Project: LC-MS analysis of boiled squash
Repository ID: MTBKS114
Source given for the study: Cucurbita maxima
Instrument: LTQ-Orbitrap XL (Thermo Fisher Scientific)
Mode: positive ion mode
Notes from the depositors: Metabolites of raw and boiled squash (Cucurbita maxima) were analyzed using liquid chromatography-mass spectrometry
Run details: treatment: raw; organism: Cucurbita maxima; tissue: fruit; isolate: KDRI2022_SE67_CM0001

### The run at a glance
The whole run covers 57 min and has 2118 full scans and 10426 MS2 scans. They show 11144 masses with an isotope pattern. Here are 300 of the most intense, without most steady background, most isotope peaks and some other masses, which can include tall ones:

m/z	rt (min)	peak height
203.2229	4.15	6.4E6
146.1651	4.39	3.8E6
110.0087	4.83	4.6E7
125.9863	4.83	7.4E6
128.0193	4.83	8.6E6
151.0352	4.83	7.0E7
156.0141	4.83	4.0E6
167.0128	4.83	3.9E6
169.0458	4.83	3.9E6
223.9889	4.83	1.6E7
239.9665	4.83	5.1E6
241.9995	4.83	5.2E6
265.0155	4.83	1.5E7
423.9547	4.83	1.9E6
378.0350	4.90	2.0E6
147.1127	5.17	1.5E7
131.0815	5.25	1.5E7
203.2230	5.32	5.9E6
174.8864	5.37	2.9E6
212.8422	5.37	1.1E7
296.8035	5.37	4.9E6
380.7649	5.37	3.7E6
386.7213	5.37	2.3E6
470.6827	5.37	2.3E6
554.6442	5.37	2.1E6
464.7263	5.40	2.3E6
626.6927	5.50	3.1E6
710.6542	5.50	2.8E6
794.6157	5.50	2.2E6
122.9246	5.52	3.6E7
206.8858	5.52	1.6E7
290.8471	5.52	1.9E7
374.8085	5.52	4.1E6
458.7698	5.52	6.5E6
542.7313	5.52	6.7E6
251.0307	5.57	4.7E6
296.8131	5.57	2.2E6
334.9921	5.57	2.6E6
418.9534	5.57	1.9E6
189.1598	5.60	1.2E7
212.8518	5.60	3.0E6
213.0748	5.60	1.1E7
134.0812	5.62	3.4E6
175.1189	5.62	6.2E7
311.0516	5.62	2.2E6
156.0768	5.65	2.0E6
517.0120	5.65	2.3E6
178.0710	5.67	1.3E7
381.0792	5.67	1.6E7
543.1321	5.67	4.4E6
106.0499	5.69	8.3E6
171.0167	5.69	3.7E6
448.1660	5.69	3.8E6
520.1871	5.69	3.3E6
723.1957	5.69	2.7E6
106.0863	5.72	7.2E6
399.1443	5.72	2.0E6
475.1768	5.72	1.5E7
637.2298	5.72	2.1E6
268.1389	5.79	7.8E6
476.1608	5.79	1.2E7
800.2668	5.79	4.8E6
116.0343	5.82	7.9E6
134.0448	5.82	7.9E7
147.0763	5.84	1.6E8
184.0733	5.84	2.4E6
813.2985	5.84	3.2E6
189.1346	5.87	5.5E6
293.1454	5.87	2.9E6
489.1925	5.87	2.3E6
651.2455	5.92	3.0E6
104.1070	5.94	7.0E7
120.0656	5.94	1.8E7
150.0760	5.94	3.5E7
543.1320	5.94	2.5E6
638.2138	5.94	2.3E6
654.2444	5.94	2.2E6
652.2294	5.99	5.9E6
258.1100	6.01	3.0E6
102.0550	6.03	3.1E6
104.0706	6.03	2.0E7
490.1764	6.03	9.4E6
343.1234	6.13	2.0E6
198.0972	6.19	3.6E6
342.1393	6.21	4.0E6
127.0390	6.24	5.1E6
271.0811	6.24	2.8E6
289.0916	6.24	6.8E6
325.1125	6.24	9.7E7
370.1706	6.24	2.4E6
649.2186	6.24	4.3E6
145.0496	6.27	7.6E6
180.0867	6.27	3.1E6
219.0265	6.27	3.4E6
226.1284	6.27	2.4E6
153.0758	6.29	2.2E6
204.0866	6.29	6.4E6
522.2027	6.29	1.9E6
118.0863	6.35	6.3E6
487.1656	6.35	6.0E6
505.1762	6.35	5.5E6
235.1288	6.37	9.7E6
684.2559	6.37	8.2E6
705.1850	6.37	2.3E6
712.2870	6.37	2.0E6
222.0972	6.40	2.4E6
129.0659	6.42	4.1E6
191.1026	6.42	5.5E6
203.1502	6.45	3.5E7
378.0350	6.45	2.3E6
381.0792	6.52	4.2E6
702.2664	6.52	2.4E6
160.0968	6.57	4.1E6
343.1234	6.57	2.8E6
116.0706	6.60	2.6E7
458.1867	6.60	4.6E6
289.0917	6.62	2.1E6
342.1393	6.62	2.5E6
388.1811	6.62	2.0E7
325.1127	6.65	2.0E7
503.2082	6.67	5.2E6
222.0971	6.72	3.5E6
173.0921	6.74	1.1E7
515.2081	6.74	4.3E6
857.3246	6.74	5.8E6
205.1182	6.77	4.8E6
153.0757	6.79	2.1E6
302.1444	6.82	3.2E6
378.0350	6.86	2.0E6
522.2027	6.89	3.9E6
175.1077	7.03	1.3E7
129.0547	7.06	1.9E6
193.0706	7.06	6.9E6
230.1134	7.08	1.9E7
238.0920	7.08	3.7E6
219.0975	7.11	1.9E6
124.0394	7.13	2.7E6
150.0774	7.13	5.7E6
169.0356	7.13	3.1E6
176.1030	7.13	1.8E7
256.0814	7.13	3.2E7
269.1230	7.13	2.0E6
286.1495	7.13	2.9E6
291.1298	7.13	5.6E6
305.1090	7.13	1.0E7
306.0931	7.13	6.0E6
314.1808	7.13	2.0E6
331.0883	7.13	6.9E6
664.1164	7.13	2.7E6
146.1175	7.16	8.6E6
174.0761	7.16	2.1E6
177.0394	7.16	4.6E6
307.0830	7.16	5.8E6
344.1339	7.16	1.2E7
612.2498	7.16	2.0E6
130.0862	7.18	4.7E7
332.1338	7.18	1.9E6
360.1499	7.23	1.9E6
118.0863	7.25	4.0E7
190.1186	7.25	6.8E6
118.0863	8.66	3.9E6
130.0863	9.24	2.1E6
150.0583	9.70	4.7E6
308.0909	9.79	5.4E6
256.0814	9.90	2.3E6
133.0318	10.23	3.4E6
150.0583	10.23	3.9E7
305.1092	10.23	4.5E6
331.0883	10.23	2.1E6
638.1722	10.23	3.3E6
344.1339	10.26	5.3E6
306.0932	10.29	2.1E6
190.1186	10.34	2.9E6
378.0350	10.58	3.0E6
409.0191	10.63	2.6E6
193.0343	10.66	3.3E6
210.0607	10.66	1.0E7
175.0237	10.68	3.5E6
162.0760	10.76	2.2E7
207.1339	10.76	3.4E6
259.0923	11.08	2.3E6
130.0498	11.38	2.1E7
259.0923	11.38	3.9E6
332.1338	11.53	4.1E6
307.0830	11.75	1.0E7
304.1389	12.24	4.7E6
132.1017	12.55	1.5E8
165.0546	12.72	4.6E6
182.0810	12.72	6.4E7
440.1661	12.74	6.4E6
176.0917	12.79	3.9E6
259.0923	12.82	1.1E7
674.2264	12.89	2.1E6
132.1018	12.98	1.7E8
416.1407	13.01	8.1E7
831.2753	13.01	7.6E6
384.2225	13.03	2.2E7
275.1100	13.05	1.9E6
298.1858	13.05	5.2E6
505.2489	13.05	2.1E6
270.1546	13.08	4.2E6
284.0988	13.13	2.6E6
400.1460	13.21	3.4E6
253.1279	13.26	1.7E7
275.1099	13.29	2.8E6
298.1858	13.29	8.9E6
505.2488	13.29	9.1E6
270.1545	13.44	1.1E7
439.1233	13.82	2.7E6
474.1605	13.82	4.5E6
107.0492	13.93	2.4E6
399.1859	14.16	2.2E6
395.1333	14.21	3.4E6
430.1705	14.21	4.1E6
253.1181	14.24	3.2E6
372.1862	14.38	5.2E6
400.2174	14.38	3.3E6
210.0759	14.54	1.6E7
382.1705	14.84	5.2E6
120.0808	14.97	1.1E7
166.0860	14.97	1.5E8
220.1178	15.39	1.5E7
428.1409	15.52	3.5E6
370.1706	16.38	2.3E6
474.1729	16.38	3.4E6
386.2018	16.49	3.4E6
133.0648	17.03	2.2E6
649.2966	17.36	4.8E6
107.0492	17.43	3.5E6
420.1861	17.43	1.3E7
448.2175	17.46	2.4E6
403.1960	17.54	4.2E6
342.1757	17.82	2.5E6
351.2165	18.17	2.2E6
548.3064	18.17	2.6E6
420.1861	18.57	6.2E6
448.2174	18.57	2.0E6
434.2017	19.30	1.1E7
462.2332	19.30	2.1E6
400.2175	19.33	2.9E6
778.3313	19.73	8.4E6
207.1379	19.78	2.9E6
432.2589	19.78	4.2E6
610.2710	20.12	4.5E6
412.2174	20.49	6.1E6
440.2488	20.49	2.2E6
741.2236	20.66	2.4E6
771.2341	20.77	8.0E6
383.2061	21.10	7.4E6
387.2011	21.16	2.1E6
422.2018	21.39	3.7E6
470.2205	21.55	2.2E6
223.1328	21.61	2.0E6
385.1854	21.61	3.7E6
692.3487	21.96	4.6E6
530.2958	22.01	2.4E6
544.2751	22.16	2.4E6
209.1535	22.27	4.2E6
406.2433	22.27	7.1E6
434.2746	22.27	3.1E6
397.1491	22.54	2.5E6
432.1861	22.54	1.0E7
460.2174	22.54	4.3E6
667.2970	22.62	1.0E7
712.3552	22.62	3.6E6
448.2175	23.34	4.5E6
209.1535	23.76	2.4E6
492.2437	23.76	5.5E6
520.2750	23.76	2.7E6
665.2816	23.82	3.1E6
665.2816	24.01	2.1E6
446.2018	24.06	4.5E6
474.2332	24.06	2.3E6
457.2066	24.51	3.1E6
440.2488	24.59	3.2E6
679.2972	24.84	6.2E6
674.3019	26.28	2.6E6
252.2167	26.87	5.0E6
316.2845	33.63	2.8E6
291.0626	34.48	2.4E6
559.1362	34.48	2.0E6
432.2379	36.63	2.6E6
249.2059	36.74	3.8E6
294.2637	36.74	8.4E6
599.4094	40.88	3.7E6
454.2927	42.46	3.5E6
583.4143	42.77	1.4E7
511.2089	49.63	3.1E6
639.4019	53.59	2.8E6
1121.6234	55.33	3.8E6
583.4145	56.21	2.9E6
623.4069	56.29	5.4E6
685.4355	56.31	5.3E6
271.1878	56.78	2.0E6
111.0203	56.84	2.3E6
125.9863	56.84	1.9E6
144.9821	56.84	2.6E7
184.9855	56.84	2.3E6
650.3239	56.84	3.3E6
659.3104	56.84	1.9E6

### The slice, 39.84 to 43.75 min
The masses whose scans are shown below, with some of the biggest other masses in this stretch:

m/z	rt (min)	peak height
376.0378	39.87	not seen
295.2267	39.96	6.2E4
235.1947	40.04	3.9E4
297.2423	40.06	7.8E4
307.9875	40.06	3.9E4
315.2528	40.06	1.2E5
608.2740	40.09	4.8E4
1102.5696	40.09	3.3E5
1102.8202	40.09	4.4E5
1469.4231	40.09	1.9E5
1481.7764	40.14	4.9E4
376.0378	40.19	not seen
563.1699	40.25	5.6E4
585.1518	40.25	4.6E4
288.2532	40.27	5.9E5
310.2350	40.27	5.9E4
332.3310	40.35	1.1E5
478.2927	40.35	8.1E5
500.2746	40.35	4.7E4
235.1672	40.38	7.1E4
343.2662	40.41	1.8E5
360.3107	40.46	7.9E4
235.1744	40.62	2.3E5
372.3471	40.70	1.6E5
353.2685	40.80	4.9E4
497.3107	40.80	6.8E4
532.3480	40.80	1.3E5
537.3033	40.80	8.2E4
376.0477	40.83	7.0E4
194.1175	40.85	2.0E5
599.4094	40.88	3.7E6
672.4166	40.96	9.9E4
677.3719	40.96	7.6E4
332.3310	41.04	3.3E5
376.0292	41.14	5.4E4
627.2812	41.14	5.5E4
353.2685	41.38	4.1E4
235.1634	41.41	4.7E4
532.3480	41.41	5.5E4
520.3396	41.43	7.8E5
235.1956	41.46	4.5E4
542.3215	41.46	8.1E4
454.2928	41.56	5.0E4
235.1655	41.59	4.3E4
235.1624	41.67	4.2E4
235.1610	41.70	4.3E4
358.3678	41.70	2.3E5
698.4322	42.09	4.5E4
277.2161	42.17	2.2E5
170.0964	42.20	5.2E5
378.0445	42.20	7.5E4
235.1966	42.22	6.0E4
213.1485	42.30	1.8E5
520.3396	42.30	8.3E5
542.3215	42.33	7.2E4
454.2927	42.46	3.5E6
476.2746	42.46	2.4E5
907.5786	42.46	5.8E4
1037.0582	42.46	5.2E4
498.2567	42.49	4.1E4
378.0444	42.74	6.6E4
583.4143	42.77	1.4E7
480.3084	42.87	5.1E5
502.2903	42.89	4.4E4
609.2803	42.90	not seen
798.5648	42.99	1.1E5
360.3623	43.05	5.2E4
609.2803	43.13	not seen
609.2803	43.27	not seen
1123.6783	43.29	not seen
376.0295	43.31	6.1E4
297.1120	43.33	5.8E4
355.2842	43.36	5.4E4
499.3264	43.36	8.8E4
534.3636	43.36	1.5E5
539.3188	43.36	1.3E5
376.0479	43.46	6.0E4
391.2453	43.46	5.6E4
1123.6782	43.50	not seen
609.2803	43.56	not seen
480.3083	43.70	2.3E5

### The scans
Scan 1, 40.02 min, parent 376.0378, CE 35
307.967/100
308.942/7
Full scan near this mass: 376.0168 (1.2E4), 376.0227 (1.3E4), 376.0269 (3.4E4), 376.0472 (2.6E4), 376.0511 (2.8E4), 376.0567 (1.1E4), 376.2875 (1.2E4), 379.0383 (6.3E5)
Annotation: Likely Prochloraz, CCCN(CCOc1c(Cl)cc(Cl)cc1Cl)C(=O)n1ccnc1 (C15H16Cl3N3O2, [M+H]+). This scan alone may not settle the call. Estimated probability 0.83.
Structure candidates for C15H16Cl3N3O2 [M+H]+, most likely first:
  Prochloraz, CCCN(CCOc1c(Cl)cc(Cl)cc1Cl)C(=O)n1ccnc1 (83%)
  none of these (17%)

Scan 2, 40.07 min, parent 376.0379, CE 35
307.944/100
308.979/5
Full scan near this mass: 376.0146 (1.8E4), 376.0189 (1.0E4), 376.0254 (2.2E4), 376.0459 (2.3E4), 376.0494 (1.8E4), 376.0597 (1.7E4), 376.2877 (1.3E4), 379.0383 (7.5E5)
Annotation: Ion formula probably C15H17Cl3N3O2+. This scan alone may not settle the call. Some main peaks are unassigned, so the spectrum may be mixed.

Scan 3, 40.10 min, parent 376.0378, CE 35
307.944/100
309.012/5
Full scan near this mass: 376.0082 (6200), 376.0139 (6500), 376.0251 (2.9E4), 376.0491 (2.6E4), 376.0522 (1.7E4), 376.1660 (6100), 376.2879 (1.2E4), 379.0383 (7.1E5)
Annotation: Ion formula probably C15H17Cl3N3O2+. This scan alone may not settle the call. Some main peaks are unassigned, so the spectrum may be mixed.

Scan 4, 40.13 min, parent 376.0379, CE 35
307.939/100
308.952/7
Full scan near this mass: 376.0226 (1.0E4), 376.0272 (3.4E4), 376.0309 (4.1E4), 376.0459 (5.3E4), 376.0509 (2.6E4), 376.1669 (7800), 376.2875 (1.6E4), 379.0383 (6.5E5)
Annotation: Ion formula probably C15H17Cl3N3O2+. This scan alone may not settle the call. Some main peaks are unassigned, so the spectrum may be mixed.

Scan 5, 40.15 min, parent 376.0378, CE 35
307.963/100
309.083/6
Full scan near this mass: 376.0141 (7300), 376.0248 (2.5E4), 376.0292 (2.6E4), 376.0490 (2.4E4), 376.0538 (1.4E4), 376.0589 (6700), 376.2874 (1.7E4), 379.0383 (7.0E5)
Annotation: Ion formula probably C15H17Cl3N3O2+. This scan alone may not settle the call. Some main peaks are unassigned, so the spectrum may be mixed.

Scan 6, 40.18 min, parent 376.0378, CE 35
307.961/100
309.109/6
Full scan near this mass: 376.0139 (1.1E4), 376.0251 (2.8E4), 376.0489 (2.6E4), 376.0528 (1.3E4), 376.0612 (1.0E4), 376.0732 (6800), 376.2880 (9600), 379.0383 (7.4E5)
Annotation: Ion formula probably C15H17Cl3N3O2+. This scan alone may not settle the call. Some main peaks are unassigned, so the spectrum may be mixed.

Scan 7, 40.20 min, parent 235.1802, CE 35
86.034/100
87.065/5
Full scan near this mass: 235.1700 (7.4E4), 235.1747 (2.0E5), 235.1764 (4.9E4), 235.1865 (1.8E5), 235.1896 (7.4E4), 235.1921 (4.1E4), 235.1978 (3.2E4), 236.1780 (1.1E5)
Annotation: Ion formula probably C14H23N2O+. Some main peaks are unassigned, so the spectrum may be mixed.

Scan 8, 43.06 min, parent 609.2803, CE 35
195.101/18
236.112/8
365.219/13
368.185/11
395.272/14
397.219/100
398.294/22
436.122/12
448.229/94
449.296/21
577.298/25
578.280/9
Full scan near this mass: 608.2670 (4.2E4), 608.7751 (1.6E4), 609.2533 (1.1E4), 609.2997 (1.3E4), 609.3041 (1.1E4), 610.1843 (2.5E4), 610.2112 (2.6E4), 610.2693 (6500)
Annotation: Ion formula probably C33H41N2O9+. Estimated probability 0.65.
Annotated peaks:
  368.185 C22H26NO4+
  236.112 C9H18NO6+
  195.101 C11H15O3+

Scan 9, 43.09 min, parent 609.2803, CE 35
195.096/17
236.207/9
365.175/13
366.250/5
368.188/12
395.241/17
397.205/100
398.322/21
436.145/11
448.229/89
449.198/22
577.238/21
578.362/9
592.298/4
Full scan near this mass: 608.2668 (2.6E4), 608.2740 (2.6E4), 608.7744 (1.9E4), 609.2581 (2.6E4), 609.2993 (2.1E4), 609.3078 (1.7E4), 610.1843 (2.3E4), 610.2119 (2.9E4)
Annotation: [M+H]+ of C33H40N2O9; best candidate, uncertain: Reserpine, COC(=O)C1C2CC3c4[nH]c5cc(OC)ccc5c4CCN3CC2CC(OC(=O)c2cc(OC)c(OC)c(OC)c2)C1OC. Estimated probability 0.56. Likely class: Corynanthean-type alkaloids.
Structure candidates for C33H40N2O9 [M+H]+, most likely first:
  Reserpine, COC(=O)C1C2CC3c4[nH]c5cc(OC)ccc5c4CCN3CC2CC(OC(=O)c2cc(OC)c(OC)c(OC)c2)C1OC (56%)
  Methoserpidine, COC(=O)C1C2CC3c4[nH]c5ccc(OC)cc5c4CCN3CC2CC(OC(=O)c2cc(OC)c(OC)c(OC)c2)C1OC (6%)
  none of these (38%)
Annotated peaks:
  449.198 C27H29O6+
  365.175 C23H25O4+
  195.096 C6H15N2O5+

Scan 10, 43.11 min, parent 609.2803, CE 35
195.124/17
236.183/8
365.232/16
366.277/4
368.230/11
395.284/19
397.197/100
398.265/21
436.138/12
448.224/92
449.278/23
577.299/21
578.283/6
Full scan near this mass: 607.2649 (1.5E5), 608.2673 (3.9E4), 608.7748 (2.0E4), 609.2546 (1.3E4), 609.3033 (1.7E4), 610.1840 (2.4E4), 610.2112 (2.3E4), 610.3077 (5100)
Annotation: [M+H]+ of C33H40N2O9; best candidate, uncertain: Reserpine, COC(=O)C1C2CC3c4[nH]c5cc(OC)ccc5c4CCN3CC2CC(OC(=O)c2cc(OC)c(OC)c(OC)c2)C1OC. This scan alone may not settle the call. Estimated probability 0.51.
Structure candidates for C33H40N2O9 [M+H]+, most likely first:
  Reserpine, COC(=O)C1C2CC3c4[nH]c5cc(OC)ccc5c4CCN3CC2CC(OC(=O)c2cc(OC)c(OC)c(OC)c2)C1OC (51%)
  Methoserpidine, COC(=O)C1C2CC3c4[nH]c5ccc(OC)cc5c4CCN3CC2CC(OC(=O)c2cc(OC)c(OC)c(OC)c2)C1OC (19%)
  none of these (30%)
Annotated peaks:
  449.278 C28H37N2O3+
  436.138 C24H22NO7+
  365.232 C21H33O5+
  195.124 C8H19O5+

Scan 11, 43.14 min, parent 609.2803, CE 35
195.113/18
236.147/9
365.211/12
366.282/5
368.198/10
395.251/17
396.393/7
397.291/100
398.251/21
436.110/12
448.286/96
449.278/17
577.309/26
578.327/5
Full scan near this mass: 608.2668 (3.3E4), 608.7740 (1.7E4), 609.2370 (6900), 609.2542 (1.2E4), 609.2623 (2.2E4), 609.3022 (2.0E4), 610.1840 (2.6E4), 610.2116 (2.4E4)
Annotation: Likely Reserpine, COC(=O)C1C2CC3c4[nH]c5cc(OC)ccc5c4CCN3CC2CC(OC(=O)c2cc(OC)c(OC)c(OC)c2)C1OC or a close isomer (C33H40N2O9, [M+H]+). This scan alone may not settle the call. Estimated probability 0.79.
Structure candidates for C33H40N2O9 [M+H]+, most likely first:
  Reserpine, COC(=O)C1C2CC3c4[nH]c5cc(OC)ccc5c4CCN3CC2CC(OC(=O)c2cc(OC)c(OC)c(OC)c2)C1OC (41%)
  Methoserpidine, COC(=O)C1C2CC3c4[nH]c5ccc(OC)cc5c4CCN3CC2CC(OC(=O)c2cc(OC)c(OC)c(OC)c2)C1OC (18%)
  none of these (41%)
Annotated peaks:
  449.278 C28H37N2O3+
  448.286 C29H38NO3+
  397.291 C30H37+
  366.282 C25H36NO+
  236.147 C10H22NO5+
  195.113 C10H15N2O2+

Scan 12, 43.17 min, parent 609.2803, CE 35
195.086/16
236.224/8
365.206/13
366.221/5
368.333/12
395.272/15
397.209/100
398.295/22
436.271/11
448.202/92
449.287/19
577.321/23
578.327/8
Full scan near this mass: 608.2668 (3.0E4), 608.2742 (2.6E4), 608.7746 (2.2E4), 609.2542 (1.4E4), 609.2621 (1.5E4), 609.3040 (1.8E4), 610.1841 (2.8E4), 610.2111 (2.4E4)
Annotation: Tentatively Reserpine, COC(=O)C1C2CC3c4[nH]c5cc(OC)ccc5c4CCN3CC2CC(OC(=O)c2cc(OC)c(OC)c(OC)c2)C1OC or a related isomer (C33H40N2O9, [M+H]+). Estimated probability 0.65.
Structure candidates for C33H40N2O9 [M+H]+, most likely first:
  Reserpine, COC(=O)C1C2CC3c4[nH]c5cc(OC)ccc5c4CCN3CC2CC(OC(=O)c2cc(OC)c(OC)c(OC)c2)C1OC (32%)
  Methoserpidine, COC(=O)C1C2CC3c4[nH]c5ccc(OC)cc5c4CCN3CC2CC(OC(=O)c2cc(OC)c(OC)c(OC)c2)C1OC (16%)
  none of these (52%)
Annotated peaks:
  366.221 C27H28N+
  365.206 C19H29N2O5+
  195.086 C7H15O6+

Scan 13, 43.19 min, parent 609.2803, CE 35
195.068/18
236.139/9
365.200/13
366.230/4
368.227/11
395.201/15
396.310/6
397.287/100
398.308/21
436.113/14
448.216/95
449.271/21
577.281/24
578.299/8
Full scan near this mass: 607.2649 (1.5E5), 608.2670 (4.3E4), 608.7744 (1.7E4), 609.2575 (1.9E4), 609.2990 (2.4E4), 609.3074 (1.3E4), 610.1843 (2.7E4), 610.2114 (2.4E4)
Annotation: [M+H]+ of C33H40N2O9; best candidate, uncertain: Reserpine, COC(=O)C1C2CC3c4[nH]c5cc(OC)ccc5c4CCN3CC2CC(OC(=O)c2cc(OC)c(OC)c(OC)c2)C1OC. This scan alone may not settle the call. Estimated probability 0.57.
Structure candidates for C33H40N2O9 [M+H]+, most likely first:
  Reserpine, COC(=O)C1C2CC3c4[nH]c5cc(OC)ccc5c4CCN3CC2CC(OC(=O)c2cc(OC)c(OC)c(OC)c2)C1OC (57%)
  Methoserpidine, COC(=O)C1C2CC3c4[nH]c5ccc(OC)cc5c4CCN3CC2CC(OC(=O)c2cc(OC)c(OC)c(OC)c2)C1OC (9%)
  none of these (34%)
Annotated peaks:
  365.200 C26H25N2+

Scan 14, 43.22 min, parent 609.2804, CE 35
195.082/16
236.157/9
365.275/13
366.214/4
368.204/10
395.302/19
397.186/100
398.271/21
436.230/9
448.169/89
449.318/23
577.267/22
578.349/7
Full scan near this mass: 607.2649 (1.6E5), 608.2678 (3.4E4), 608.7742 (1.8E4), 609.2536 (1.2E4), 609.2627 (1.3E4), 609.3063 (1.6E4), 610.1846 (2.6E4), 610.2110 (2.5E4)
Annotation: [M+H]+ of C33H40N2O9; best candidate, uncertain: Reserpine, COC(=O)C1C2CC3c4[nH]c5cc(OC)ccc5c4CCN3CC2CC(OC(=O)c2cc(OC)c(OC)c(OC)c2)C1OC. This scan alone may not settle the call. Estimated probability 0.57.
Structure candidates for C33H40N2O9 [M+H]+, most likely first:
  Reserpine, COC(=O)C1C2CC3c4[nH]c5cc(OC)ccc5c4CCN3CC2CC(OC(=O)c2cc(OC)c(OC)c(OC)c2)C1OC (57%)
  Methoserpidine, COC(=O)C1C2CC3c4[nH]c5ccc(OC)cc5c4CCN3CC2CC(OC(=O)c2cc(OC)c(OC)c(OC)c2)C1OC (20%)
  none of these (23%)
Annotated peaks:
  398.271 C25H36NO3+
  397.186 C20H29O8+
  366.214 C16H32NO8+
  195.082 C14H11O+

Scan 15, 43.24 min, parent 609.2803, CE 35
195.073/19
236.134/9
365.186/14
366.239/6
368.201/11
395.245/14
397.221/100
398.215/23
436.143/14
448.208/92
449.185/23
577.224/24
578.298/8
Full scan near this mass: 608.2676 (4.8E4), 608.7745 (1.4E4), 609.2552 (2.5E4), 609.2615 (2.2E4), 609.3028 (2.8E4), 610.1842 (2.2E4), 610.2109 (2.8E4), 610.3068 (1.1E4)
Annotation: Likely Reserpine, COC(=O)C1C2CC3c4[nH]c5cc(OC)ccc5c4CCN3CC2CC(OC(=O)c2cc(OC)c(OC)c(OC)c2)C1OC or a close isomer (C33H40N2O9, [M+H]+). This scan alone may not settle the call. Estimated probability 0.80.
Structure candidates for C33H40N2O9 [M+H]+, most likely first:
  Reserpine, COC(=O)C1C2CC3c4[nH]c5cc(OC)ccc5c4CCN3CC2CC(OC(=O)c2cc(OC)c(OC)c(OC)c2)C1OC (40%)
  Methoserpidine, COC(=O)C1C2CC3c4[nH]c5ccc(OC)cc5c4CCN3CC2CC(OC(=O)c2cc(OC)c(OC)c(OC)c2)C1OC (17%)
  none of these (43%)
Annotated peaks:
  368.201 C26H26NO+

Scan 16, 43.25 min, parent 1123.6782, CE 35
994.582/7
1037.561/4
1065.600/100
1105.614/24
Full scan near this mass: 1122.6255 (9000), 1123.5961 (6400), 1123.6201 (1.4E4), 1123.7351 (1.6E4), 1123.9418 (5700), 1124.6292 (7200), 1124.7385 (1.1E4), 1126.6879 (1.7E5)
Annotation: Tentatively Aureobasidin A, CCC(C)C1NC(=O)C2CCCN2C(=O)C(Cc2ccccc2)N(C)C(=O)C(Cc2ccccc2)NC(=O)C(C(C)C)N(C)C(=O)C(C(C)CC)OC(=O)C(C(C)(C)O)N(C)C(=O)C(CC(C)C)NC(=O)C(C(C)C)N(C)C1=O or a related isomer (C60H92N8O11, [M+Na]+). This scan alone may not settle the call. Estimated probability 0.66.
Structure candidates for C60H92N8O11 [M+Na]+, most likely first:
  Aureobasidin A, CCC(C)C1NC(=O)C2CCCN2C(=O)C(Cc2ccccc2)N(C)C(=O)C(Cc2ccccc2)NC(=O)C(C(C)C)N(C)C(=O)C(C(C)CC)OC(=O)C(C(C)(C)O)N(C)C(=O)C(CC(C)C)NC(=O)C(C(C)C)N(C)C1=O (14%)
  none of these (86%)
Annotated peaks:
  1065.600 C56H82N8NaO11+ loss of C4H10
  1037.561 C54H78N8NaO11+ loss of C6H14

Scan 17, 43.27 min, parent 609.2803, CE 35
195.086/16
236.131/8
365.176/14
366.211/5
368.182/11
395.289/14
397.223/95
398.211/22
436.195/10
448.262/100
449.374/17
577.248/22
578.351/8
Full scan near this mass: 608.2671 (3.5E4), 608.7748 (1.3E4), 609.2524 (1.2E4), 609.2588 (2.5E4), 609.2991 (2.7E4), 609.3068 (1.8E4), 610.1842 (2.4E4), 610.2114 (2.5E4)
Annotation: [M+H]+ of C33H40N2O9; best candidate, uncertain: Reserpine, COC(=O)C1C2CC3c4[nH]c5cc(OC)ccc5c4CCN3CC2CC(OC(=O)c2cc(OC)c(OC)c(OC)c2)C1OC. This scan alone may not settle the call. Estimated probability 0.55.
Structure candidates for C33H40N2O9 [M+H]+, most likely first:
  Reserpine, COC(=O)C1C2CC3c4[nH]c5cc(OC)ccc5c4CCN3CC2CC(OC(=O)c2cc(OC)c(OC)c(OC)c2)C1OC (55%)
  Methoserpidine, COC(=O)C1C2CC3c4[nH]c5ccc(OC)cc5c4CCN3CC2CC(OC(=O)c2cc(OC)c(OC)c(OC)c2)C1OC (22%)
  none of these (23%)
Annotated peaks:
  448.262 C32H34NO+
  436.195 C22H30NO8+
  398.211 C27H28NO2+
  397.223 C21H33O7+
  366.211 C16H32NO8+
  365.176 C23H25O4+
  195.086 C7H15O6+

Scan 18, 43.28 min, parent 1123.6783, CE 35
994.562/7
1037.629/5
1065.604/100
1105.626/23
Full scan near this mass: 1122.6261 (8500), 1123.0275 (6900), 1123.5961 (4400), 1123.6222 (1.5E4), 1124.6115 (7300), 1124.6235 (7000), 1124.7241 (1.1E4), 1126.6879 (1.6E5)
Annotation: Tentatively Aureobasidin A, CCC(C)C1NC(=O)C2CCCN2C(=O)C(Cc2ccccc2)N(C)C(=O)C(Cc2ccccc2)NC(=O)C(C(C)C)N(C)C(=O)C(C(C)CC)OC(=O)C(C(C)(C)O)N(C)C(=O)C(CC(C)C)NC(=O)C(C(C)C)N(C)C1=O or a related isomer (C60H92N8O11, [M+Na]+). This scan alone may not settle the call. Estimated probability 0.66.
Structure candidates for C60H92N8O11 [M+Na]+, most likely first:
  Aureobasidin A, CCC(C)C1NC(=O)C2CCCN2C(=O)C(Cc2ccccc2)N(C)C(=O)C(Cc2ccccc2)NC(=O)C(C(C)C)N(C)C(=O)C(C(C)CC)OC(=O)C(C(C)(C)O)N(C)C(=O)C(CC(C)C)NC(=O)C(C(C)C)N(C)C1=O (14%)
  none of these (86%)
Annotated peaks:
  1065.604 C56H82N8NaO11+ loss of C4H10

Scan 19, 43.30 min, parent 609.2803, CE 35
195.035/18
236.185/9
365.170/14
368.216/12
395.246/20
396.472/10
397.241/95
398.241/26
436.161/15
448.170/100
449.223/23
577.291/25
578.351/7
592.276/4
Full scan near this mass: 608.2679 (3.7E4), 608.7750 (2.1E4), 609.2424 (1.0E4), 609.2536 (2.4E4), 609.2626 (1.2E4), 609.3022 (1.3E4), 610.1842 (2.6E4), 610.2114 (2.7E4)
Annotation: Likely Reserpine, COC(=O)C1C2CC3c4[nH]c5cc(OC)ccc5c4CCN3CC2CC(OC(=O)c2cc(OC)c(OC)c(OC)c2)C1OC or a close isomer (C33H40N2O9, [M+H]+). This scan alone may not settle the call. Estimated probability 0.74.
Structure candidates for C33H40N2O9 [M+H]+, most likely first:
  Reserpine, COC(=O)C1C2CC3c4[nH]c5cc(OC)ccc5c4CCN3CC2CC(OC(=O)c2cc(OC)c(OC)c(OC)c2)C1OC (40%)
  Methoserpidine, COC(=O)C1C2CC3c4[nH]c5ccc(OC)cc5c4CCN3CC2CC(OC(=O)c2cc(OC)c(OC)c(OC)c2)C1OC (14%)
  none of these (46%)
Annotated peaks:
  449.223 C30H29N2O2+
  436.161 C21H26NO9+
  365.170 C18H25N2O6+
  236.185 C11H26NO4+

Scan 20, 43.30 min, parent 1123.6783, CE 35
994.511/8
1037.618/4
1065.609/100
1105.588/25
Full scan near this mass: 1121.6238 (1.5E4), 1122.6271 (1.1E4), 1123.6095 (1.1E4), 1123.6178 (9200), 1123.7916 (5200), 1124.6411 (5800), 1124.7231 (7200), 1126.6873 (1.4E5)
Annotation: Tentatively Aureobasidin A, CCC(C)C1NC(=O)C2CCCN2C(=O)C(Cc2ccccc2)N(C)C(=O)C(Cc2ccccc2)NC(=O)C(C(C)C)N(C)C(=O)C(C(C)CC)OC(=O)C(C(C)(C)O)N(C)C(=O)C(CC(C)C)NC(=O)C(C(C)C)N(C)C1=O or a related isomer (C60H92N8O11, [M+Na]+). This scan alone may not settle the call. Estimated probability 0.67.
Structure candidates for C60H92N8O11 [M+Na]+, most likely first:
  Aureobasidin A, CCC(C)C1NC(=O)C2CCCN2C(=O)C(Cc2ccccc2)N(C)C(=O)C(Cc2ccccc2)NC(=O)C(C(C)C)N(C)C(=O)C(C(C)CC)OC(=O)C(C(C)(C)O)N(C)C(=O)C(CC(C)C)NC(=O)C(C(C)C)N(C)C1=O (14%)
  none of these (86%)

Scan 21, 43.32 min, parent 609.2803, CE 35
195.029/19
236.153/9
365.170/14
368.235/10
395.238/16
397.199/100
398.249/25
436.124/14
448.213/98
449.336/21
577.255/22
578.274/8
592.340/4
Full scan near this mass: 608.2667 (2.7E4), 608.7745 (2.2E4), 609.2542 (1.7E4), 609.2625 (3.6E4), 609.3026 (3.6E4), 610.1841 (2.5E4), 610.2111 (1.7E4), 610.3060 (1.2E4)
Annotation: [M+H]+ of C33H40N2O9; best candidate, uncertain: Reserpine, COC(=O)C1C2CC3c4[nH]c5cc(OC)ccc5c4CCN3CC2CC(OC(=O)c2cc(OC)c(OC)c(OC)c2)C1OC. This scan alone may not settle the call. Estimated probability 0.50.
Structure candidates for C33H40N2O9 [M+H]+, most likely first:
  Reserpine, COC(=O)C1C2CC3c4[nH]c5cc(OC)ccc5c4CCN3CC2CC(OC(=O)c2cc(OC)c(OC)c(OC)c2)C1OC (50%)
  Methoserpidine, COC(=O)C1C2CC3c4[nH]c5ccc(OC)cc5c4CCN3CC2CC(OC(=O)c2cc(OC)c(OC)c(OC)c2)C1OC (14%)
  none of these (36%)
Annotated peaks:
  577.255 C32H37N2O8+ loss of CH4O
  448.213 C27H30NO5+
  398.249 C28H32NO+
  365.170 C18H25N2O6+
  195.029 C9H7O5+

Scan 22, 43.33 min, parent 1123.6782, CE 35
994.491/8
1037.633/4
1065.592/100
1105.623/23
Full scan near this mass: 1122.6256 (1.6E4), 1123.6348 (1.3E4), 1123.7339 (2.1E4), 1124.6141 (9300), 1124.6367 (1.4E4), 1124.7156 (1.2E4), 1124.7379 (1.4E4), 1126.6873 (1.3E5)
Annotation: Tentatively Aureobasidin A, CCC(C)C1NC(=O)C2CCCN2C(=O)C(Cc2ccccc2)N(C)C(=O)C(Cc2ccccc2)NC(=O)C(C(C)C)N(C)C(=O)C(C(C)CC)OC(=O)C(C(C)(C)O)N(C)C(=O)C(CC(C)C)NC(=O)C(C(C)C)N(C)C1=O or a related isomer (C60H92N8O11, [M+Na]+). This scan alone may not settle the call. Estimated probability 0.66.
Structure candidates for C60H92N8O11 [M+Na]+, most likely first:
  Aureobasidin A, CCC(C)C1NC(=O)C2CCCN2C(=O)C(Cc2ccccc2)N(C)C(=O)C(Cc2ccccc2)NC(=O)C(C(C)C)N(C)C(=O)C(C(C)CC)OC(=O)C(C(C)(C)O)N(C)C(=O)C(CC(C)C)NC(=O)C(C(C)C)N(C)C1=O (14%)
  none of these (86%)
Annotated peaks:
  1065.592 C56H82N8NaO11+ loss of C4H10

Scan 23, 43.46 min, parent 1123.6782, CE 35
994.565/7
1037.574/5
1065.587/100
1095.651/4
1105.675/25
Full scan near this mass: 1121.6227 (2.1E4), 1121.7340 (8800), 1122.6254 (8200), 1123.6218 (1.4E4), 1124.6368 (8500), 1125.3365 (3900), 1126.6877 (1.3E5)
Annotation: Ion formula probably C60H92N8NaO11+. This scan alone may not settle the call. Some main peaks are unassigned, so the spectrum may be mixed.

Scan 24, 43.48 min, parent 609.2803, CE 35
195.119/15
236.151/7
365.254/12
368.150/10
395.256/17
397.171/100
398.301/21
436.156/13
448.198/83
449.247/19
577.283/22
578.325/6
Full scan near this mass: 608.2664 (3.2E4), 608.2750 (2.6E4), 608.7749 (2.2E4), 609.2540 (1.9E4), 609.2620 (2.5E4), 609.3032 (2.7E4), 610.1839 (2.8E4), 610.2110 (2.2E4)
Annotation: [M+H]+ of C33H40N2O9; best candidate, uncertain: Reserpine, COC(=O)C1C2CC3c4[nH]c5cc(OC)ccc5c4CCN3CC2CC(OC(=O)c2cc(OC)c(OC)c(OC)c2)C1OC. This scan alone may not settle the call. Estimated probability 0.50.
Structure candidates for C33H40N2O9 [M+H]+, most likely first:
  Reserpine, COC(=O)C1C2CC3c4[nH]c5cc(OC)ccc5c4CCN3CC2CC(OC(=O)c2cc(OC)c(OC)c(OC)c2)C1OC (50%)
  Methoserpidine, COC(=O)C1C2CC3c4[nH]c5ccc(OC)cc5c4CCN3CC2CC(OC(=O)c2cc(OC)c(OC)c(OC)c2)C1OC (15%)
  none of these (35%)
Annotated peaks:
  448.198 C23H30NO8+
  368.150 C21H22NO5+
  236.151 C10H22NO5+

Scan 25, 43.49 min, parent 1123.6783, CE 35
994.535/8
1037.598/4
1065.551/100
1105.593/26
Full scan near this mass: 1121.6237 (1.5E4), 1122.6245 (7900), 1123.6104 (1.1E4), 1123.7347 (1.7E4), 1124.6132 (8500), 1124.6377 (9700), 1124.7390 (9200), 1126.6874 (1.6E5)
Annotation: Ion formula probably C60H92N8NaO11+. This scan alone may not settle the call. Some main peaks are unassigned, so the spectrum may be mixed.

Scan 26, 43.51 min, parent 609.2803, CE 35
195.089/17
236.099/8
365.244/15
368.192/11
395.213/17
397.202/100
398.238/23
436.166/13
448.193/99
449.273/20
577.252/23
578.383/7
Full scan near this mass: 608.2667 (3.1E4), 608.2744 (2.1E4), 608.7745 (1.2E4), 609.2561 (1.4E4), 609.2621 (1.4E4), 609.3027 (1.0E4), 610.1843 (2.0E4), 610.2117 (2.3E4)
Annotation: [M+H]+ of C33H40N2O9; best candidate, uncertain: Reserpine, COC(=O)C1C2CC3c4[nH]c5cc(OC)ccc5c4CCN3CC2CC(OC(=O)c2cc(OC)c(OC)c(OC)c2)C1OC. Estimated probability 0.57.
Structure candidates for C33H40N2O9 [M+H]+, most likely first:
  Reserpine, COC(=O)C1C2CC3c4[nH]c5cc(OC)ccc5c4CCN3CC2CC(OC(=O)c2cc(OC)c(OC)c(OC)c2)C1OC (57%)
  Methoserpidine, COC(=O)C1C2CC3c4[nH]c5ccc(OC)cc5c4CCN3CC2CC(OC(=O)c2cc(OC)c(OC)c(OC)c2)C1OC (12%)
  none of these (31%)
Annotated peaks:
  577.252 C32H37N2O8+ loss of CH4O
  397.202 C24H29O5+
  395.213 C27H27N2O+
  368.192 C15H30NO9+

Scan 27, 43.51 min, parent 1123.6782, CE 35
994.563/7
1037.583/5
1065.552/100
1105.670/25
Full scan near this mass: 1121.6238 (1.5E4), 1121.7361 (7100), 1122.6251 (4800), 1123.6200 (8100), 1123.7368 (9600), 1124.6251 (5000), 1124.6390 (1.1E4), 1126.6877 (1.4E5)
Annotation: Ion formula probably C60H92N8NaO11+. This scan alone may not settle the call. Some main peaks are unassigned, so the spectrum may be mixed.

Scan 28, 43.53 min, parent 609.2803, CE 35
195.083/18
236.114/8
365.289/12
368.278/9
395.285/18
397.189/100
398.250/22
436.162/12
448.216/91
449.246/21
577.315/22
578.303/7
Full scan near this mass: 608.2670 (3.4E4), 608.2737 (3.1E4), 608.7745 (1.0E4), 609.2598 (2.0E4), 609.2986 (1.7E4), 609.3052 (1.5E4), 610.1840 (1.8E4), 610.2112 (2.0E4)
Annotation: [M+H]+ of C33H40N2O9; best candidate, uncertain: Reserpine, COC(=O)C1C2CC3c4[nH]c5cc(OC)ccc5c4CCN3CC2CC(OC(=O)c2cc(OC)c(OC)c(OC)c2)C1OC. This scan alone may not settle the call. Estimated probability 0.51.
Structure candidates for C33H40N2O9 [M+H]+, most likely first:
  Reserpine, COC(=O)C1C2CC3c4[nH]c5cc(OC)ccc5c4CCN3CC2CC(OC(=O)c2cc(OC)c(OC)c(OC)c2)C1OC (51%)
  Methoserpidine, COC(=O)C1C2CC3c4[nH]c5ccc(OC)cc5c4CCN3CC2CC(OC(=O)c2cc(OC)c(OC)c(OC)c2)C1OC (25%)
  none of these (24%)
Annotated peaks:
  436.162 C21H26NO9+
  236.114 C9H18NO6+

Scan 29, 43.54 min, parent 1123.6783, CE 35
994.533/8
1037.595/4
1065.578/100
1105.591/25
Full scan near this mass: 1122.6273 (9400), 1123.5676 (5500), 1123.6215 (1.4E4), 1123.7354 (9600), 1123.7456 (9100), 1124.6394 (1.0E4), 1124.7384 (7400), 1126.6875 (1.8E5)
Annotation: Ion formula probably C60H92N8NaO11+. This scan alone may not settle the call. Some main peaks are unassigned, so the spectrum may be mixed.

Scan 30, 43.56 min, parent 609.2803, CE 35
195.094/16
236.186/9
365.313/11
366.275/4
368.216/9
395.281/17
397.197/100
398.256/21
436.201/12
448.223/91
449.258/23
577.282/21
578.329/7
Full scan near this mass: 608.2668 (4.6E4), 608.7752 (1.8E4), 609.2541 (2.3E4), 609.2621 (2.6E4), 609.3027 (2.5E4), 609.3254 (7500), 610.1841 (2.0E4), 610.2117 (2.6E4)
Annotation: [M+H]+ of C33H40N2O9; best candidate, uncertain: Reserpine, COC(=O)C1C2CC3c4[nH]c5cc(OC)ccc5c4CCN3CC2CC(OC(=O)c2cc(OC)c(OC)c(OC)c2)C1OC. This scan alone may not settle the call. Estimated probability 0.50.
Structure candidates for C33H40N2O9 [M+H]+, most likely first:
  Reserpine, COC(=O)C1C2CC3c4[nH]c5cc(OC)ccc5c4CCN3CC2CC(OC(=O)c2cc(OC)c(OC)c(OC)c2)C1OC (50%)
  Methoserpidine, COC(=O)C1C2CC3c4[nH]c5ccc(OC)cc5c4CCN3CC2CC(OC(=O)c2cc(OC)c(OC)c(OC)c2)C1OC (22%)
  none of these (28%)
Annotated peaks:
  449.258 C31H33N2O+
  236.186 C11H26NO4+

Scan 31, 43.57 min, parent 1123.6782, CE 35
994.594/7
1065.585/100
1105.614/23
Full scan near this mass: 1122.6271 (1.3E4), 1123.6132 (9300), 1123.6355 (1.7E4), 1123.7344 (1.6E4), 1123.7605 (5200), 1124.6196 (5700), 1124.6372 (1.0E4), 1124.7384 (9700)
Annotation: Ion formula probably C60H92N8NaO11+. This scan alone may not settle the call. Some main peaks are unassigned, so the spectrum may be mixed.

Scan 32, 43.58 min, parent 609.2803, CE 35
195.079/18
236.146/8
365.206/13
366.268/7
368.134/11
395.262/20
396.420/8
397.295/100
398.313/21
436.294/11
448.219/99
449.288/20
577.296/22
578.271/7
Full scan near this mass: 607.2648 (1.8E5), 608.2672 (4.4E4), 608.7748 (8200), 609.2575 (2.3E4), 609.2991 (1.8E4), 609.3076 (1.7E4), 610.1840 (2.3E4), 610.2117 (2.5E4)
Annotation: Composition C33H41N2O9+; not identified further. This scan alone may not settle the call. Estimated probability 0.94.
Annotated peaks:
  368.134 C17H22NO8+
  365.206 C19H29N2O5+
  236.146 C17H18N+
  195.079 C14H11O+

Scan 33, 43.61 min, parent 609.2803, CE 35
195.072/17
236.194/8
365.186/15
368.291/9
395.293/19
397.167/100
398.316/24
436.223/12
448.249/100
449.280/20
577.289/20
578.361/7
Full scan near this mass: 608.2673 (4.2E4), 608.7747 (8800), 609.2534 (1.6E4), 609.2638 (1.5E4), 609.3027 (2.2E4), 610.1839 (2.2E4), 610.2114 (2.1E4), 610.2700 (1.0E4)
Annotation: [M+H]+ of C33H40N2O9; best candidate, uncertain: Reserpine, COC(=O)C1C2CC3c4[nH]c5cc(OC)ccc5c4CCN3CC2CC(OC(=O)c2cc(OC)c(OC)c(OC)c2)C1OC. This scan alone may not settle the call. Estimated probability 0.52.
Structure candidates for C33H40N2O9 [M+H]+, most likely first:
  Reserpine, COC(=O)C1C2CC3c4[nH]c5cc(OC)ccc5c4CCN3CC2CC(OC(=O)c2cc(OC)c(OC)c(OC)c2)C1OC (52%)
  Methoserpidine, COC(=O)C1C2CC3c4[nH]c5ccc(OC)cc5c4CCN3CC2CC(OC(=O)c2cc(OC)c(OC)c(OC)c2)C1OC (7%)
  none of these (41%)
Annotated peaks:
  449.280 C28H37N2O3+
  448.249 C28H34NO4+
  397.167 C23H25O6+
  365.186 C22H25N2O3+

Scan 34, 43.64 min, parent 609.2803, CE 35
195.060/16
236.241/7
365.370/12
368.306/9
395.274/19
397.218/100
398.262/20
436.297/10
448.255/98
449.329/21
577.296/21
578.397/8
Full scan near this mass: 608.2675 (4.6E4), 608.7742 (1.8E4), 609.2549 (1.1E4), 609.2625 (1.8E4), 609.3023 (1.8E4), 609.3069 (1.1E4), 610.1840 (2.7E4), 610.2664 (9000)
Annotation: Ion formula probably C33H41N2O9+.

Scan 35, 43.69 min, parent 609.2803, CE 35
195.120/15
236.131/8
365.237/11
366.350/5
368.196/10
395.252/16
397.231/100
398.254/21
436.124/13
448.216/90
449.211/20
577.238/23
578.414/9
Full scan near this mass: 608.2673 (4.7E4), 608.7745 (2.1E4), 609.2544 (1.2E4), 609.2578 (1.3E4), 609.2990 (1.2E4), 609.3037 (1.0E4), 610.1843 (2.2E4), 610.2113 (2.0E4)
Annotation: Ion formula probably C33H41N2O9+. This scan alone may not settle the call.

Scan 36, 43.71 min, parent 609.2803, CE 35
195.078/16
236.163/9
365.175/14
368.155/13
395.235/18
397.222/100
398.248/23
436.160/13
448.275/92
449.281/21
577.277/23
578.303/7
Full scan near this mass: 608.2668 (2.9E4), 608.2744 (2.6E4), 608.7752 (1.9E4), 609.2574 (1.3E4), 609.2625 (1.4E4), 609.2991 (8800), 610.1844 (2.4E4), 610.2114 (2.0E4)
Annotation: [M+H]+ of C33H40N2O9; best candidate, uncertain: Reserpine, COC(=O)C1C2CC3c4[nH]c5cc(OC)ccc5c4CCN3CC2CC(OC(=O)c2cc(OC)c(OC)c(OC)c2)C1OC. This scan alone may not settle the call. Estimated probability 0.51.
Structure candidates for C33H40N2O9 [M+H]+, most likely first:
  Reserpine, COC(=O)C1C2CC3c4[nH]c5cc(OC)ccc5c4CCN3CC2CC(OC(=O)c2cc(OC)c(OC)c(OC)c2)C1OC (51%)
  Methoserpidine, COC(=O)C1C2CC3c4[nH]c5ccc(OC)cc5c4CCN3CC2CC(OC(=O)c2cc(OC)c(OC)c(OC)c2)C1OC (15%)
  COC(=O)C1=C(OC)C(OC(=O)c2cc(OC)c(OC)c(OC)c2)CC2CN3CCC4c5ccc(OC)cc5NC4C3CC12 (4%)
  none of these (30%)
Annotated peaks:
  436.160 C21H26NO9+
  398.248 C28H32NO+
  397.222 C21H33O7+
  365.175 C23H25O4+
  236.163 C14H22NO2+
  195.078 C9H11N2O3+

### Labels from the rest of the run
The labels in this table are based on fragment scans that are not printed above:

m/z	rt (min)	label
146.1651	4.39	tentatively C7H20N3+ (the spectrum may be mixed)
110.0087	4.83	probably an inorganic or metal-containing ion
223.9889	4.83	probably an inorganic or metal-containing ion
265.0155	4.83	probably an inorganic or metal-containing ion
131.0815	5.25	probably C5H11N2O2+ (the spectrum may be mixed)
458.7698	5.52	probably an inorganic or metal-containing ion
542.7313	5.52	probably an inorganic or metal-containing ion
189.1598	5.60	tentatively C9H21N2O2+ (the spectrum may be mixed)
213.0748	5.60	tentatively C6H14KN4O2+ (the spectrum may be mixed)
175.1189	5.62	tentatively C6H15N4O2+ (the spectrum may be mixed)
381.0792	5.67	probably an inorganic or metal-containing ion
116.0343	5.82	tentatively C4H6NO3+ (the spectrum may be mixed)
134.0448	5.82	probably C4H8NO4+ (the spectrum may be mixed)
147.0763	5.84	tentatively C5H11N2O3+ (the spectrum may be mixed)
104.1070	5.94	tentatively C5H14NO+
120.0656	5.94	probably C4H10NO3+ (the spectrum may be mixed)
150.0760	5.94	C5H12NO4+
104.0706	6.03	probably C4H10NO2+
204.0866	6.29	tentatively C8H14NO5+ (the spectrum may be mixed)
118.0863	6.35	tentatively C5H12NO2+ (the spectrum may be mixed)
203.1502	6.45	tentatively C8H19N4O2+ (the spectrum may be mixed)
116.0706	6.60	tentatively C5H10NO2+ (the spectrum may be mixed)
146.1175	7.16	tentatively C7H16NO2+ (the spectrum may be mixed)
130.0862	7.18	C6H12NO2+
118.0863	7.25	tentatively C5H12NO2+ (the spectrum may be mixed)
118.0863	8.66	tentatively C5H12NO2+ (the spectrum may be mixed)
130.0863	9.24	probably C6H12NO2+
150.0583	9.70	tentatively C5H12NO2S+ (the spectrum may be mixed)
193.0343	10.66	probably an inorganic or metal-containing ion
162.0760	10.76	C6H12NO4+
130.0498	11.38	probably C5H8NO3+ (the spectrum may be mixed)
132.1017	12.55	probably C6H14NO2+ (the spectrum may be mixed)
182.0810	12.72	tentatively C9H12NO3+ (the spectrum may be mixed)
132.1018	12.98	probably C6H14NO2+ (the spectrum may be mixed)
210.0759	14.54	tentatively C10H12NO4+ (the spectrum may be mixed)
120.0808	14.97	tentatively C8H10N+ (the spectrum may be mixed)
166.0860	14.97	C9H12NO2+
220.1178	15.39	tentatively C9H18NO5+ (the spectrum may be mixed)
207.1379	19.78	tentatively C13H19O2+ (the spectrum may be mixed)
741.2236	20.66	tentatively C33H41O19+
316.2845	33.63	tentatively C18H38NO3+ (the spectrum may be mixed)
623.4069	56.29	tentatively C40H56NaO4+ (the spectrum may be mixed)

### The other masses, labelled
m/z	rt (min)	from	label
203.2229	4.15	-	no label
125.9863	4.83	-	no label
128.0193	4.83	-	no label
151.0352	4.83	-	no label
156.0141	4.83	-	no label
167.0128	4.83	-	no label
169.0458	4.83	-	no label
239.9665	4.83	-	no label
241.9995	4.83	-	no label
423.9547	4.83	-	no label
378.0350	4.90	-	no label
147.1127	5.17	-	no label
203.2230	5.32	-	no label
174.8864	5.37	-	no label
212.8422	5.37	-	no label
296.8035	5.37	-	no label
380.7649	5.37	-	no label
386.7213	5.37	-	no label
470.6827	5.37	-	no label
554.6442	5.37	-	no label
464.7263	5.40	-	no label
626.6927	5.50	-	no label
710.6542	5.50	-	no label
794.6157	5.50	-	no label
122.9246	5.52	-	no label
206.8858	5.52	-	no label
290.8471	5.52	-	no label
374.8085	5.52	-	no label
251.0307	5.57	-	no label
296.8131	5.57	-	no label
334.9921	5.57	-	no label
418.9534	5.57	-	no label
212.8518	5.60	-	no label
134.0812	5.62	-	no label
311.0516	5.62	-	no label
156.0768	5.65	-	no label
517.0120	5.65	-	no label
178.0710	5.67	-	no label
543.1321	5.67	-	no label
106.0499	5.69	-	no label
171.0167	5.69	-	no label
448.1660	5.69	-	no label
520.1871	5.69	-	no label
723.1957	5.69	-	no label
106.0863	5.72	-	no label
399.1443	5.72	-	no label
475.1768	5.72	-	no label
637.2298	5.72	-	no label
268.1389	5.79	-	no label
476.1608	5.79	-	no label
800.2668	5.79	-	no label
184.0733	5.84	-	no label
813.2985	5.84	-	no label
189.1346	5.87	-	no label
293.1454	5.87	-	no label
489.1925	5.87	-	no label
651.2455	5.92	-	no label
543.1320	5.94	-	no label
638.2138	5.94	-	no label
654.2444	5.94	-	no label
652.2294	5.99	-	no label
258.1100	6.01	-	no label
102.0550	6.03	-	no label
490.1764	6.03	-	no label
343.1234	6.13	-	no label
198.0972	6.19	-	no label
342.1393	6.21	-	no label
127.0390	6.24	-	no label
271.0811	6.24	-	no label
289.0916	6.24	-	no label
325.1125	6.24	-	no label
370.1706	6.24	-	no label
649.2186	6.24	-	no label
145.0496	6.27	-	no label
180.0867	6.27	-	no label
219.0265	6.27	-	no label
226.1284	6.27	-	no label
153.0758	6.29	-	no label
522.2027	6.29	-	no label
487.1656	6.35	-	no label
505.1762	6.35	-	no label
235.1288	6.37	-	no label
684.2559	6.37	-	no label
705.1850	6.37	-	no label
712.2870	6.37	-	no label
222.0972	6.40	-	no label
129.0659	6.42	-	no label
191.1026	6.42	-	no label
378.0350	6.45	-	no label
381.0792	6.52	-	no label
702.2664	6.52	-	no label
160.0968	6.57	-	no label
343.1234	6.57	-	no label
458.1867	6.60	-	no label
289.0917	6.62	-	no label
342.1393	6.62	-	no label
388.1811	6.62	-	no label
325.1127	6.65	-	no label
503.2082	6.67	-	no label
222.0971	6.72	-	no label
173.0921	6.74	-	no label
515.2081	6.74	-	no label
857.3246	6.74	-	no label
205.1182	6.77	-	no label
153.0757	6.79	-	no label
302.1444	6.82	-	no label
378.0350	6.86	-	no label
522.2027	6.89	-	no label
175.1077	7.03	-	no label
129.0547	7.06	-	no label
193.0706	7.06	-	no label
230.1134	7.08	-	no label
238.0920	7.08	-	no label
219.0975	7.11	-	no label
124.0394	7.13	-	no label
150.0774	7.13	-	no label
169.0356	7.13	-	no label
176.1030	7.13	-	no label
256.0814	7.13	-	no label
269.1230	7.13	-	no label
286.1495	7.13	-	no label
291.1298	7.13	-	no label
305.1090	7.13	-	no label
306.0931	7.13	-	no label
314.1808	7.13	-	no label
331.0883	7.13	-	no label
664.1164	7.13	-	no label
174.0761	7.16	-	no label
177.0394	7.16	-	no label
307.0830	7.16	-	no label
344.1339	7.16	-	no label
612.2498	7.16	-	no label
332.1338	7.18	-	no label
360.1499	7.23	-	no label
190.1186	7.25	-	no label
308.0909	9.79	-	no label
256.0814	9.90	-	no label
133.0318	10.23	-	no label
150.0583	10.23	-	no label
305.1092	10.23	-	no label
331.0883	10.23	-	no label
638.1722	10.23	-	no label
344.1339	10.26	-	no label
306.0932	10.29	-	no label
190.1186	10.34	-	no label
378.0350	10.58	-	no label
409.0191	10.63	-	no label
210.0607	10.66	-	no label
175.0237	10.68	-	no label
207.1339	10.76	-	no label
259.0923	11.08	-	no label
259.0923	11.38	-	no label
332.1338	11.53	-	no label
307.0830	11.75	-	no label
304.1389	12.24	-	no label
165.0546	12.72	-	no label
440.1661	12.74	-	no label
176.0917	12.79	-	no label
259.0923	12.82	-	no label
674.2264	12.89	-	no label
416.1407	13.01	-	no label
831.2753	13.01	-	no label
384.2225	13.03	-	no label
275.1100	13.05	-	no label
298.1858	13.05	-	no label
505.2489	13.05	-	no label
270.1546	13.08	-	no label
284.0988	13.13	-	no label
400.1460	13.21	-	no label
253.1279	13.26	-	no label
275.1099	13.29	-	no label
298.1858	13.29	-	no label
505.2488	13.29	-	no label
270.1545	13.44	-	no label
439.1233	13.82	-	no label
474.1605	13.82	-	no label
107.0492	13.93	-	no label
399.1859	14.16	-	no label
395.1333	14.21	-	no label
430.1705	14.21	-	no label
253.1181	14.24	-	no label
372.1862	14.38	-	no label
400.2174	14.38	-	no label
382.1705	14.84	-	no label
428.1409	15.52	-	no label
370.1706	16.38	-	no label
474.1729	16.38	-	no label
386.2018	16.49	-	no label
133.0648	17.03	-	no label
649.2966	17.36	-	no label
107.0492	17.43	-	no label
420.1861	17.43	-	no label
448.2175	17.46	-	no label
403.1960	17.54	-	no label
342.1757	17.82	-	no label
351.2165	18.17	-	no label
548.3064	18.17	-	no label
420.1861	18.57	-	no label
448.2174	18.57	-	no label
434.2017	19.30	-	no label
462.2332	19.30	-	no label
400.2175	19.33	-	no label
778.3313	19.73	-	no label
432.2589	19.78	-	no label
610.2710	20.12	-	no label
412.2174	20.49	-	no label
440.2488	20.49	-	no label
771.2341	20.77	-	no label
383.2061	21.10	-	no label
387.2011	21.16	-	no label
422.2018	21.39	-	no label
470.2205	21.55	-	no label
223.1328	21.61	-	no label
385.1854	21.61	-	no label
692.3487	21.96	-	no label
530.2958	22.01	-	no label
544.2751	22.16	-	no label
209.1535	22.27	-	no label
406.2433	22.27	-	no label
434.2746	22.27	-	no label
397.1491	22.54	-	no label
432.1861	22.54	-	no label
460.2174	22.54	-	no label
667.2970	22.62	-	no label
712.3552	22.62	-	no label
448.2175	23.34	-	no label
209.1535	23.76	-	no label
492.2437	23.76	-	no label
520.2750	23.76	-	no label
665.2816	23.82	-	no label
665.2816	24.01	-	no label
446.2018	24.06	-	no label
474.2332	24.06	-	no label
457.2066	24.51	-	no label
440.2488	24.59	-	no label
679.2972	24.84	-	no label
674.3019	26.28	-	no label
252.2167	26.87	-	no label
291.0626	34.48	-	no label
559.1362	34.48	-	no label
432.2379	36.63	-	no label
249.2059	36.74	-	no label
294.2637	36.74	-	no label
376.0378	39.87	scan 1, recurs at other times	likely Prochloraz, C15H16Cl3N3O2 [M+H]+ (not in the survey scan, so doubtful) (perhaps background, or a peak's tail)
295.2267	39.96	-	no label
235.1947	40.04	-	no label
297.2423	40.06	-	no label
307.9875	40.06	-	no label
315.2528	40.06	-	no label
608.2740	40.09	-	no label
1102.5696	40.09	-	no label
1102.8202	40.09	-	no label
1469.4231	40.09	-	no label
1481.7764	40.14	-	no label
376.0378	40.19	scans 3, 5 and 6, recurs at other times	tentatively C15H17Cl3N3O2+ (the spectrum may be mixed) (not in the survey scan, so doubtful) (perhaps background, or a peak's tail)
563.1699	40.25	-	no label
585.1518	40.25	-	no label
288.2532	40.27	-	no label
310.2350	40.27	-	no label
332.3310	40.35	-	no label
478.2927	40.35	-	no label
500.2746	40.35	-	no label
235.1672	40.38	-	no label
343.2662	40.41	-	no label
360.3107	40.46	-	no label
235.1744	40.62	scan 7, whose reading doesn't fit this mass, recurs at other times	no label (perhaps background, or a peak's tail)
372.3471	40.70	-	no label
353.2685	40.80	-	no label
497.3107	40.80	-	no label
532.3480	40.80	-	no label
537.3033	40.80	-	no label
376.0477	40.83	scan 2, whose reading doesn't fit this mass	no label
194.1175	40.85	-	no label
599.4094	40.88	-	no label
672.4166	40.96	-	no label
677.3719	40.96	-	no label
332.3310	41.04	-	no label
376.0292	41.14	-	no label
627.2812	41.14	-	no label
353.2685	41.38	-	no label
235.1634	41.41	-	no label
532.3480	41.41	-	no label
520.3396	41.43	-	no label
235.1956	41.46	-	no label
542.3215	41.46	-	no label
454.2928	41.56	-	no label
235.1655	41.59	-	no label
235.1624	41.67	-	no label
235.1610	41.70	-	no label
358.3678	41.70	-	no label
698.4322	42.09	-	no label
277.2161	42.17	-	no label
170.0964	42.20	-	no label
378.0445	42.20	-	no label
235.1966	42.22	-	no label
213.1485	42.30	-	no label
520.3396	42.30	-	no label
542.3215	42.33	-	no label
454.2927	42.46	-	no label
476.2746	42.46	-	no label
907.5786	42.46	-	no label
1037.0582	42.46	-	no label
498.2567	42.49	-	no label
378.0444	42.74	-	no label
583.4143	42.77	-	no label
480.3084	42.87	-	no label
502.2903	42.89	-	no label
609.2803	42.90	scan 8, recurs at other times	tentatively C33H41N2O9+ (not in the survey scan, so doubtful) (perhaps background, or a peak's tail)
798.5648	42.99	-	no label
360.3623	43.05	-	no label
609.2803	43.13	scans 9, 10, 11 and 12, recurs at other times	likely Reserpine or an isomer, C33H40N2O9 [M+H]+, often an added standard (not in the survey scan, so doubtful) (perhaps background, or a peak's tail)
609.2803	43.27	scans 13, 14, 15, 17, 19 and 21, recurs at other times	likely Reserpine or an isomer, C33H40N2O9 [M+H]+, often an added standard (not in the survey scan, so doubtful) (perhaps background, or a peak's tail)
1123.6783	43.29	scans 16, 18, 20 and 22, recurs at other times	tentatively Aureobasidin A or an isomer, C60H92N8O11 [M+Na]+ (not in the survey scan, so doubtful) (perhaps background, or a peak's tail)
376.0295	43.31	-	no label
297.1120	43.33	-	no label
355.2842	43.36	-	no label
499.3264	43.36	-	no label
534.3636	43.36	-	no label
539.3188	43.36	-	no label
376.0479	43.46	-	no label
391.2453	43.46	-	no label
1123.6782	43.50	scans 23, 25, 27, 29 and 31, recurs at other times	tentatively C60H92N8NaO11+ (the spectrum may be mixed) (not in the survey scan, so doubtful) (perhaps background, or a peak's tail)
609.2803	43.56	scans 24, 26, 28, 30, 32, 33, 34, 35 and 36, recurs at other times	tentatively Reserpine, C33H40N2O9 [M+H]+, often an added standard (not in the survey scan, so doubtful) (perhaps background, or a peak's tail)
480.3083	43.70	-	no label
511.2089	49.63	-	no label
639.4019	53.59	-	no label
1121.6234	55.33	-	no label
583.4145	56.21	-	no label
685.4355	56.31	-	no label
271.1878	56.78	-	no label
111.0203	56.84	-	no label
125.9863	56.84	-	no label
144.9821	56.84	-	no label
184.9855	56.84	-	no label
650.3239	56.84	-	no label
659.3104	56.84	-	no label